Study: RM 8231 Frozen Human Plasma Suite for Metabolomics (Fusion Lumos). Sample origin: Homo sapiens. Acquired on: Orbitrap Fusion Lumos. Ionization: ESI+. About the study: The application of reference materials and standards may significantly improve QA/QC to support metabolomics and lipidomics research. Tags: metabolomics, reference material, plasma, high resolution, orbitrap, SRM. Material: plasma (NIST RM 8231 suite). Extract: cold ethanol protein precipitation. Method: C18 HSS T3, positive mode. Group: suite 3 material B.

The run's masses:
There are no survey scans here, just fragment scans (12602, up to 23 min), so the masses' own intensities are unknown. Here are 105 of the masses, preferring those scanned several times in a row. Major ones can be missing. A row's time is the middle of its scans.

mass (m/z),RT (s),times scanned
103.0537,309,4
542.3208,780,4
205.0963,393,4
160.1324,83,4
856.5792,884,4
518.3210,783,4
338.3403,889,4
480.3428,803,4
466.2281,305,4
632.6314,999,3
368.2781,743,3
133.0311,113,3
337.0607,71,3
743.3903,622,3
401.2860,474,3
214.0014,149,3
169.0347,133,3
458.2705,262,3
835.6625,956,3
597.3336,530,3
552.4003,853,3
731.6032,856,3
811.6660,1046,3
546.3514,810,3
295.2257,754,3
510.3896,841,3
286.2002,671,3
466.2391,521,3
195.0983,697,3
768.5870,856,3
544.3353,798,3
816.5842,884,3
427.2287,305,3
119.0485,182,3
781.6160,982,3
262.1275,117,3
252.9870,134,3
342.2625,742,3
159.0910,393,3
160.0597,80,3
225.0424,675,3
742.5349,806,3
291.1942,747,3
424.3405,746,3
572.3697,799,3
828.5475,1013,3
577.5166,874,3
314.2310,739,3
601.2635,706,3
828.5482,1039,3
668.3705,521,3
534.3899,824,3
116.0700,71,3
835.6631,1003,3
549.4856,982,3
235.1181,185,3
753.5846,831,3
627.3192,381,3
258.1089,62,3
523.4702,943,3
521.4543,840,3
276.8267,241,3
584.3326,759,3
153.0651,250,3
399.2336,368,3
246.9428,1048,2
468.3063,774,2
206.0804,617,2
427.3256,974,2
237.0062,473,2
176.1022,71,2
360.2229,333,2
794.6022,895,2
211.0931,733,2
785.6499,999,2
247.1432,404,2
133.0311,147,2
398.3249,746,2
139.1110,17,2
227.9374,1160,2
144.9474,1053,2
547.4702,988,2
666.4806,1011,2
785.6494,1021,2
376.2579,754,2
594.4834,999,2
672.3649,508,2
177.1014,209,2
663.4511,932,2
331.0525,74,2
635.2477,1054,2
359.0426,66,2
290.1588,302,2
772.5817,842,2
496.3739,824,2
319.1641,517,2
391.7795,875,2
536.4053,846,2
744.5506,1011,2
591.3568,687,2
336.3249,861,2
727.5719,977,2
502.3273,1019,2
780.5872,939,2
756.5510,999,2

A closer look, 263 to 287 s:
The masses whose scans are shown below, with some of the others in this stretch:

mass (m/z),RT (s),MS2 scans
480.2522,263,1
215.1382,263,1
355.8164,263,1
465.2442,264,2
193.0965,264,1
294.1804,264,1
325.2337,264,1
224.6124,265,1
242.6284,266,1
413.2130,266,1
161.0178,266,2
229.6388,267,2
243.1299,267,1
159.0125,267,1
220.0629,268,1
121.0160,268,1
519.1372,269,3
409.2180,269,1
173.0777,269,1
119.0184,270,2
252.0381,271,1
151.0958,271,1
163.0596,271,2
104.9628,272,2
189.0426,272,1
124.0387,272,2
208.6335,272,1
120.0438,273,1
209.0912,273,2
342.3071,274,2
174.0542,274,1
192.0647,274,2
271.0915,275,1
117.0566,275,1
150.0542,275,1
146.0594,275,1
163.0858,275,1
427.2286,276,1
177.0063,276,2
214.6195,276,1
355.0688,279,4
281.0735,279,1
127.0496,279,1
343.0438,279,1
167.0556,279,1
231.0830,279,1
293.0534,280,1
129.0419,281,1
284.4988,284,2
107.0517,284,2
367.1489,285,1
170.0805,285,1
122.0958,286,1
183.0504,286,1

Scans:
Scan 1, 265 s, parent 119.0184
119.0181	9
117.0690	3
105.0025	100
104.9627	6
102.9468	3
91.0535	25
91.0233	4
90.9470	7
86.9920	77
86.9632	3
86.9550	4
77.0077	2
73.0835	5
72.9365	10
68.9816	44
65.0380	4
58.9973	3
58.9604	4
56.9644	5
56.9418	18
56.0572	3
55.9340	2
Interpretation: Reads as magnesium adduct ion (MgC2H7O4+). (p = 0.87)

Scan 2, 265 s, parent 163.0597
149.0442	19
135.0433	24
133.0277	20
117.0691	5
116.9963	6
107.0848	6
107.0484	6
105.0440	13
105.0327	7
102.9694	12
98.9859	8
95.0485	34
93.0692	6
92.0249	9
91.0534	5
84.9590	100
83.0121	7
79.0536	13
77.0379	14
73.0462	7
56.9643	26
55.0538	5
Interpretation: Tentative composition C6H11O5+. Some main peaks are unassigned, so the spectrum may be mixed.

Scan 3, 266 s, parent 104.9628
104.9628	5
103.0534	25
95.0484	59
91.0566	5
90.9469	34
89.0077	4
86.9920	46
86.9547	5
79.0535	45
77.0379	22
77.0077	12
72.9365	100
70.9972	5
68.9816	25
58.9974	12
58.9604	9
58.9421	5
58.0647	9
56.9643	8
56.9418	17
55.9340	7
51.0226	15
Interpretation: Mass differences fit CH4O to 72.9365.

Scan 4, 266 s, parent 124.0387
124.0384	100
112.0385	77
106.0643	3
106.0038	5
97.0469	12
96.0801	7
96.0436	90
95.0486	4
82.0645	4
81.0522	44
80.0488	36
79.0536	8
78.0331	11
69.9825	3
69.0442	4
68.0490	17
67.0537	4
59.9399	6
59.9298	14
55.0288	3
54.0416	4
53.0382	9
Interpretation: Likely formula C6H5NO2 ([M+H]+, ion C6H6NO2+). (p = 0.81).
Peaks: 53.0382 C4H5+ (C2HNO2 lost) | 68.0490 C4H6N+ (C2O2 lost) | 78.0331 C5H4N+ (CH2O2 lost) | 80.0488 C5H6N+ (CO2 lost) | 96.0436 C5H6NO+ (CO lost) | 124.0384 precursor

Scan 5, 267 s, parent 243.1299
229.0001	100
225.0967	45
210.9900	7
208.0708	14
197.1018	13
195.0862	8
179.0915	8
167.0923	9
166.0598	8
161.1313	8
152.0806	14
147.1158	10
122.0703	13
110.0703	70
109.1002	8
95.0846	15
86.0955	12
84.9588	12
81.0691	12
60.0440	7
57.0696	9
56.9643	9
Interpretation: Small ions: 122.0703 C6H8N3+, 110.0703 C5H8N3+, 86.0955 C5H12N+, 60.0440 C2H6NO+, 57.0696 C4H9+. Often a marker: 110.0703 (histidine immonium); isomers are possible.

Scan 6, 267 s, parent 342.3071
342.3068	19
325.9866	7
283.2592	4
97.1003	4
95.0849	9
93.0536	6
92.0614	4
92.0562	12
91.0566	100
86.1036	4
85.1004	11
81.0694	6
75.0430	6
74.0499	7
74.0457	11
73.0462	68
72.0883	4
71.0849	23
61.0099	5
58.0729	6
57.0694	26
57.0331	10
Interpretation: Composition C21H41O3+; not identified further. What was isolated is the M+1 isotope of that ion.

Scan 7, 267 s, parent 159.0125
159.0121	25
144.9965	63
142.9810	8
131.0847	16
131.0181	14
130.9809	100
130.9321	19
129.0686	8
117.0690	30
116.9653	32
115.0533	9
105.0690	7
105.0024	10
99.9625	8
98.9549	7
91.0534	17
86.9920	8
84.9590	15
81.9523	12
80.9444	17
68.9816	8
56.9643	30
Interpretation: Mass differences fit CO to 131.0181, C2H4 to 130.9809, C3H6 to 116.9653.

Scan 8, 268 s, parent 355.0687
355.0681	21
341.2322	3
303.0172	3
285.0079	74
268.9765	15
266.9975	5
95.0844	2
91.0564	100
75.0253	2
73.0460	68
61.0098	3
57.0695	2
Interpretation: Likely siloxane background ion. (p = 0.95)

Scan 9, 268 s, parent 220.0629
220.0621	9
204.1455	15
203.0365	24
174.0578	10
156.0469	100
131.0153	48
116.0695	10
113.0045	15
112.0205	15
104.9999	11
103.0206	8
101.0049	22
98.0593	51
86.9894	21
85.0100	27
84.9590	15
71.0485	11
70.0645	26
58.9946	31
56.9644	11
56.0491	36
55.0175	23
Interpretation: Likely formula C8H13NO4S ([M+H]+, ion C8H14NO4S+). (p = 0.91).
Chance of each structure for C8H13NO4S [M+H]+: O=C(O)CCCC1NC(C(=O)O)CS1 (in silico): 0.13 | not listed: 0.87
Peaks: 55.0175 C3H3O+ (C5H11NO3S lost) | 56.0491 C3H6N+ (C5H8O4S lost) | 58.9946 C2H3S+ (C6H11NO4 lost) | 70.0645 C4H8N+ (C4H6O4S lost) | 71.0485 C4H7O+ (C4H7NO3S lost) | 85.0100 C4H5S+ (C4H9NO4 lost) | 86.9894 C3H3OS+ (C5H11NO3 lost) | 98.0593 C5H8NO+ (C3H6O3S lost) | 101.0049 C4H5OS+ (C4H9NO3 lost) | 103.0206 C4H7OS+ (C4H7NO3 lost) | 104.9999 C3H5O2S+ (C5H9NO2 lost) | 112.0205 C5H6NS+ (C3H8O4 lost) | 113.0045 C5H5OS+ (C3H9NO3 lost) | 116.0695 C5H10NO2+ (C3H4O2S lost) | 131.0153 C5H7O2S+ (C3H7NO2 lost) | 156.0469 C7H10NOS+ (CH2O2 + H2O lost) | 174.0578 C7H12NO2S+ (CH2O2 lost) | 203.0365 C8H11O4S+ (NH3 lost) | 220.0621 precursor

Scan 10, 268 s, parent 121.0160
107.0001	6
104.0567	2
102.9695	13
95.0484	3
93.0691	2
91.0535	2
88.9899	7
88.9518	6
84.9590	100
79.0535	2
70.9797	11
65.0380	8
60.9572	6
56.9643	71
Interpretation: Reads as calcium adduct ion (CaC2H9O3+). (p = 0.84)

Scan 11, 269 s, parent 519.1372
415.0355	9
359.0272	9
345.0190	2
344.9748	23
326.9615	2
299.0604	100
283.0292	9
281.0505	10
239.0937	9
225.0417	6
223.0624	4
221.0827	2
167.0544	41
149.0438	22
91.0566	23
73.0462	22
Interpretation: Likely siloxane background ion. (p = 0.95)

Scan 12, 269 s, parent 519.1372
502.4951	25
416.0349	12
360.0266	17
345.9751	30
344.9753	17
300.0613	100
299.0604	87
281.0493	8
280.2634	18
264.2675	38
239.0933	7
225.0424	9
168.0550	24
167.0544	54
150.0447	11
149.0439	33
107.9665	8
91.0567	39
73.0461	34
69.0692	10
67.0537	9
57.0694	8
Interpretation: Likely siloxane background ion. A better scan would help confirm this. (p = 0.93)

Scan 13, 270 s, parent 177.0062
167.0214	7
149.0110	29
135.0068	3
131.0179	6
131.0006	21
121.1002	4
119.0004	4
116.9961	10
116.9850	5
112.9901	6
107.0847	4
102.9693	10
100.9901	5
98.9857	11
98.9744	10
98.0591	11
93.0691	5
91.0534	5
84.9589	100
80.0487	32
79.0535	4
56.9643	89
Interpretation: Reads as calcium adduct ion (CaC4H9O5+). (p = 0.90)

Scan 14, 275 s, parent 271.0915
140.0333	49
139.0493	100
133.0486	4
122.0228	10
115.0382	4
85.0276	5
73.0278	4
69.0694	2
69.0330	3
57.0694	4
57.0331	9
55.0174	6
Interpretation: Likely formula C11H14N2O6 ([M+H]+, ion C11H15N2O6+). (p = 0.86).
Chance of each structure for C11H14N2O6 [M+H]+: 1 Beta-ribofuranosylpyridin-4-one 3-carboxamide, NC(=O)c1cn(C2OC(CO)C(O)C2O)ccc1=O: 0.09 | NC(=O)c1cccn(C2OC(CO)C(O)C2O)c1=O: 0.06 | not listed: 0.85
Peaks: 55.0174 C3H3O+ | 57.0331 C3H5O+ | 57.0694 C4H9+ | 73.0278 C3H5O2+ (C8H10N2O4 lost) | 85.0276 C4H5O2+ (C7H10N2O4 lost) | 122.0228 C6H4NO2+ (C5H11NO4 lost) | 133.0486 C5H9O4+ (C6H6N2O2 lost) | 139.0493 C6H7N2O2+ (C5H8O4 lost) | 140.0333 C6H6NO3+ (C5H9NO3 lost)

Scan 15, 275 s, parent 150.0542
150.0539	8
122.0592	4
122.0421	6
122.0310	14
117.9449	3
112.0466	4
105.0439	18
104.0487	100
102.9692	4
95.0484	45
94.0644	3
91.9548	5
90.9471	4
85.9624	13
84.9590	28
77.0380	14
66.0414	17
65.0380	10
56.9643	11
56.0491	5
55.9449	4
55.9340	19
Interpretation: Composition C8H8NO2+; not identified further. (p = 0.94).
Peaks: 65.0380 C5H5+ (C3H3NO2 lost) | 77.0380 C6H5+ (C2H3NO2 lost) | 95.0484 C6H7O+ (C2HNO lost) | 104.0487 C7H6N+ (CH2O2 lost) | 150.0539 precursor

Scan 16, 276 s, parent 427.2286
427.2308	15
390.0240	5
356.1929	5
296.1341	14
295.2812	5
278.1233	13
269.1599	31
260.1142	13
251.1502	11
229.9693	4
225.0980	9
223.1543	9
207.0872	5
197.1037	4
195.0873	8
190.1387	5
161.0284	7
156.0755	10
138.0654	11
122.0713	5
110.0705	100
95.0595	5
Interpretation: Likely formula C18H30N6O6 ([M+H]+, ion C18H31N6O6+). (p = 0.98). Likely class: Polypeptides.
Peaks: 95.0595 C5H7N2+ | 110.0705 C5H8N3+ | 138.0654 C6H8N3O+ | 156.0755 C6H10N3O2+ | 223.1543 C11H19N4O+ | 251.1502 C14H21NO3+• | 260.1142 C14H16N2O3+• | 269.1599 C14H23NO4+• | 278.1233 C12H16N5O3+ (C6H15NO3 lost) | 427.2308 precursor

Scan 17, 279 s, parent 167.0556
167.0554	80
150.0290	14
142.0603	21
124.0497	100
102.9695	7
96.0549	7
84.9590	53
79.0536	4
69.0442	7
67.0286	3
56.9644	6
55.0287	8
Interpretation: Composition C6H7N4O2+; not identified further. (p = 1.00).
Peaks: 55.0287 C2H3N2+ (C4H4N2O2 lost) | 69.0442 C3H5N2+ (C3H2N2O2 lost) | 96.0549 C4H6N3+ (C2HNO2 lost) | 124.0497 C5H6N3O+ (HNCO lost) | 150.0290 C6H4N3O2+ (NH3 lost) | 167.0554 precursor

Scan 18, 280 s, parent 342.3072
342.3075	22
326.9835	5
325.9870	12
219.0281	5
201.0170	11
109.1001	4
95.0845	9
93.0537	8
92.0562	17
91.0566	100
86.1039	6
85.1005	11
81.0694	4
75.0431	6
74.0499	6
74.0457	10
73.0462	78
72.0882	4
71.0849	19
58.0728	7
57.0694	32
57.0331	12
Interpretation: Composition C21H41O3+; not identified further. What was isolated is the M+1 isotope of that ion.

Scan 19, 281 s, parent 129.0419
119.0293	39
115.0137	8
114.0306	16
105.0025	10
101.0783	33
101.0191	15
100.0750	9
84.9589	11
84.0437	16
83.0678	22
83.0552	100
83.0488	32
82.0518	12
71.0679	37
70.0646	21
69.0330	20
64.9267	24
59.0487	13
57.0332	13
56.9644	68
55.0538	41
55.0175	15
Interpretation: Small ions: 84.0437 C4H6NO+, 83.0488 C5H7O+, 69.0330 C4H5O+, 59.0487 C3H7O+, 57.0332 C3H5O+, 55.0538 C4H7+, 55.0175 C3H3O+. Often a marker: 84.0437 (glutamate or glutamine fragment); isomers are possible.

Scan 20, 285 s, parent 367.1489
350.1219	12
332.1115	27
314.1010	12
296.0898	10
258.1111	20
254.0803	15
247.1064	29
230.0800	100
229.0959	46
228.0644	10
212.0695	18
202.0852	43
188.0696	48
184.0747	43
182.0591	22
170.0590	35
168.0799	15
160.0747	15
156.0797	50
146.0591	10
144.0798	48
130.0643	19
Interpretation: Ion C17H23N2O7+; neutral C17H22N2O7, RDBE 8; structure open.
Peaks: 130.0643 C9H8N+ | 144.0798 C10H10N+ | 146.0591 C9H8NO+ | 156.0797 C11H10N+ | 160.0747 C10H10NO+ | 168.0799 C12H10N+ (C5H13NO7 lost) | 170.0590 C11H8NO+ (C6H15NO6 lost) | 182.0591 C12H8NO+ | 184.0747 C12H10NO+ (C5H13NO6 lost) | 188.0696 C11H10NO2+ (C6H13NO5 lost) | 202.0852 C12H12NO2+ (C5H11NO5 lost) | 229.0959 C13H13N2O2+ (C4H10O5 lost) | 230.0800 C13H12NO3+ (C4H11NO4 lost) | 247.1064 C13H15N2O3+ (C4H8O4 lost) | 258.1111 C15H16NO3+ (C2H7NO4 lost) | 296.0898 C17H14NO4+ | 314.1010 C17H16NO5+ (2 H2O + NH3 lost) | 332.1115 C17H18NO6+ (H2O + NH3 lost) | 350.1219 C17H20NO7+ (NH3 lost)

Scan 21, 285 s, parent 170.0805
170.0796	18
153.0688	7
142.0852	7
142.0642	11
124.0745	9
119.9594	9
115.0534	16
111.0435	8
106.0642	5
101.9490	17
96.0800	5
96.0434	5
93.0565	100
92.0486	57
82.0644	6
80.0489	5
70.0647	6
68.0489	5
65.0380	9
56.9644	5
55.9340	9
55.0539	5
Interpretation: Likely formula C8H11NO3 ([M+H]+, ion C8H12NO3+). (p = 0.71).
Chance of each structure for C8H11NO3 [M+H]+: pyridoxine, Cc1ncc(CO)c(CO)c1O: 0.12 | 2-hydroxy-1-[1-(2-hydroxyethyl)pyrrol-2-yl]ethanone, O=C(CO)c1cccn1CCO: 0.06 | 7-(hydroxymethyl)-2,3-dihydro-1H-pyrrolizine-1,2-diol, OCc1ccn2c1C(O)C(O)C2: 0.04 | not listed: 0.78
Peaks: 55.0539 C4H7+ (C4H5NO3 lost) | 65.0380 C5H5+ (C3H7NO3 lost) | 68.0489 C4H6N+ (C4H6O3 lost) | 70.0647 C4H8N+ (C4H4O3 lost) | 80.0489 C5H6N+ (C3H6O3 lost) | 82.0644 C5H8N+ (C3H4O3 lost) | 92.0486 C6H6N+ (C2H6O3 lost) | 93.0565 C6H7N+• | 96.0434 C5H6NO+ (C3H6O2 lost) | 96.0800 C6H10N+ (C2H2O3 lost) | 106.0642 C7H8N+ (CH2O2 + H2O lost) | 111.0435 C6H7O2+ (C2H5NO lost) | 124.0745 C7H10NO+ (CH2O2 lost) | 142.0852 C7H12NO2+ (CO lost) | 170.0796 precursor

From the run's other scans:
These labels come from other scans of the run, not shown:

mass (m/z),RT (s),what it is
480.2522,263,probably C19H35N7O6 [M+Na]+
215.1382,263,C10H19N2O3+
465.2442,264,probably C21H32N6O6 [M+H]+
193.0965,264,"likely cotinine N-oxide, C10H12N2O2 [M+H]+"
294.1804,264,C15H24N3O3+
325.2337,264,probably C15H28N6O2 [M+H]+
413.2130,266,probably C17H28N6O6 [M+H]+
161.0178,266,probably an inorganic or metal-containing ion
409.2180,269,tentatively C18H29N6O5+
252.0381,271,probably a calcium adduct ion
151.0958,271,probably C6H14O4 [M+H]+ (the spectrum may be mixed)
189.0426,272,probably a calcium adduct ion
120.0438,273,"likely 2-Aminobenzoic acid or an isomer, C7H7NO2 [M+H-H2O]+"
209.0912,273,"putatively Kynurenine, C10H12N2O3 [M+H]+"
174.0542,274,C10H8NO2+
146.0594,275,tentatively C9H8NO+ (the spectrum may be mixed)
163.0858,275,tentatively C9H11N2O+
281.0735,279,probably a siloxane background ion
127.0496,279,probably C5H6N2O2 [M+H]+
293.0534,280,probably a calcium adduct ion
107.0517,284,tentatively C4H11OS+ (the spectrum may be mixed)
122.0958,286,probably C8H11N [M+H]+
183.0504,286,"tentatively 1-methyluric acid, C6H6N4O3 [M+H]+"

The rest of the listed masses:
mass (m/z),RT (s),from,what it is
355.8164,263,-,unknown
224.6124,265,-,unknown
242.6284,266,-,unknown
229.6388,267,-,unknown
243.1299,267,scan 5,unknown
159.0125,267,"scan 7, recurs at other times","unknown (perhaps background, or a peak's tail)"
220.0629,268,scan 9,probably C8H13NO4S [M+H]+
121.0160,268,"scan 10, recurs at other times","probably a calcium adduct ion (perhaps background, or a peak's tail)"
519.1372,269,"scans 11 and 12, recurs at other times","probably a siloxane background ion (perhaps background, or a peak's tail)"
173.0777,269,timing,probably [M+Na]+ of the molecule that gives 151.0958 (C6H14O4)
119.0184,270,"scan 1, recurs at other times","probably a magnesium adduct ion (perhaps background, or a peak's tail)"
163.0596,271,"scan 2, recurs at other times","tentatively C6H11O5+ (the spectrum may be mixed) (perhaps background, or a peak's tail)"
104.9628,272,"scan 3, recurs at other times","unknown (perhaps background, or a peak's tail)"
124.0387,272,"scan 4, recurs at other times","probably C6H5NO2 [M+H]+ (perhaps background, or a peak's tail)"
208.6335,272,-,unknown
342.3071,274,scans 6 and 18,perhaps an isotope peak of C21H41O3+
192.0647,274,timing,probably [M+H-NH3]+ of the molecule that gives 209.0912 (putatively Kynurenine)
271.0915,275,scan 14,probably C11H14N2O6 [M+H]+
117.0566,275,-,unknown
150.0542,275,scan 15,C8H8NO2+
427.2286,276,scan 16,probably C18H30N6O6 [M+H]+
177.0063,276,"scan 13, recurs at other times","probably a calcium adduct ion (perhaps background, or a peak's tail)"
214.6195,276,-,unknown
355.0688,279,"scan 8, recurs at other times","probably a siloxane background ion (perhaps background, or a peak's tail)"
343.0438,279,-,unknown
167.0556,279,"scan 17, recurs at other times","C6H7N4O2+ (perhaps background, or a peak's tail)"
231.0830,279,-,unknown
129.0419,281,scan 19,unknown
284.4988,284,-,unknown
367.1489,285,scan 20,C17H23N2O7+
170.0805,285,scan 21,probably C8H11NO3 [M+H]+

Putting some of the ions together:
- At 271 s, 2 masses probably come from one molecule, C6H14O4: 151.0958 [M+H]+ and 173.0777 [M+Na]+.
- At 273 s, 2 masses probably come from one molecule, putatively Kynurenine (C10H12N2O3): 209.0912 [M+H]+ and 192.0647 [M+H-NH3]+.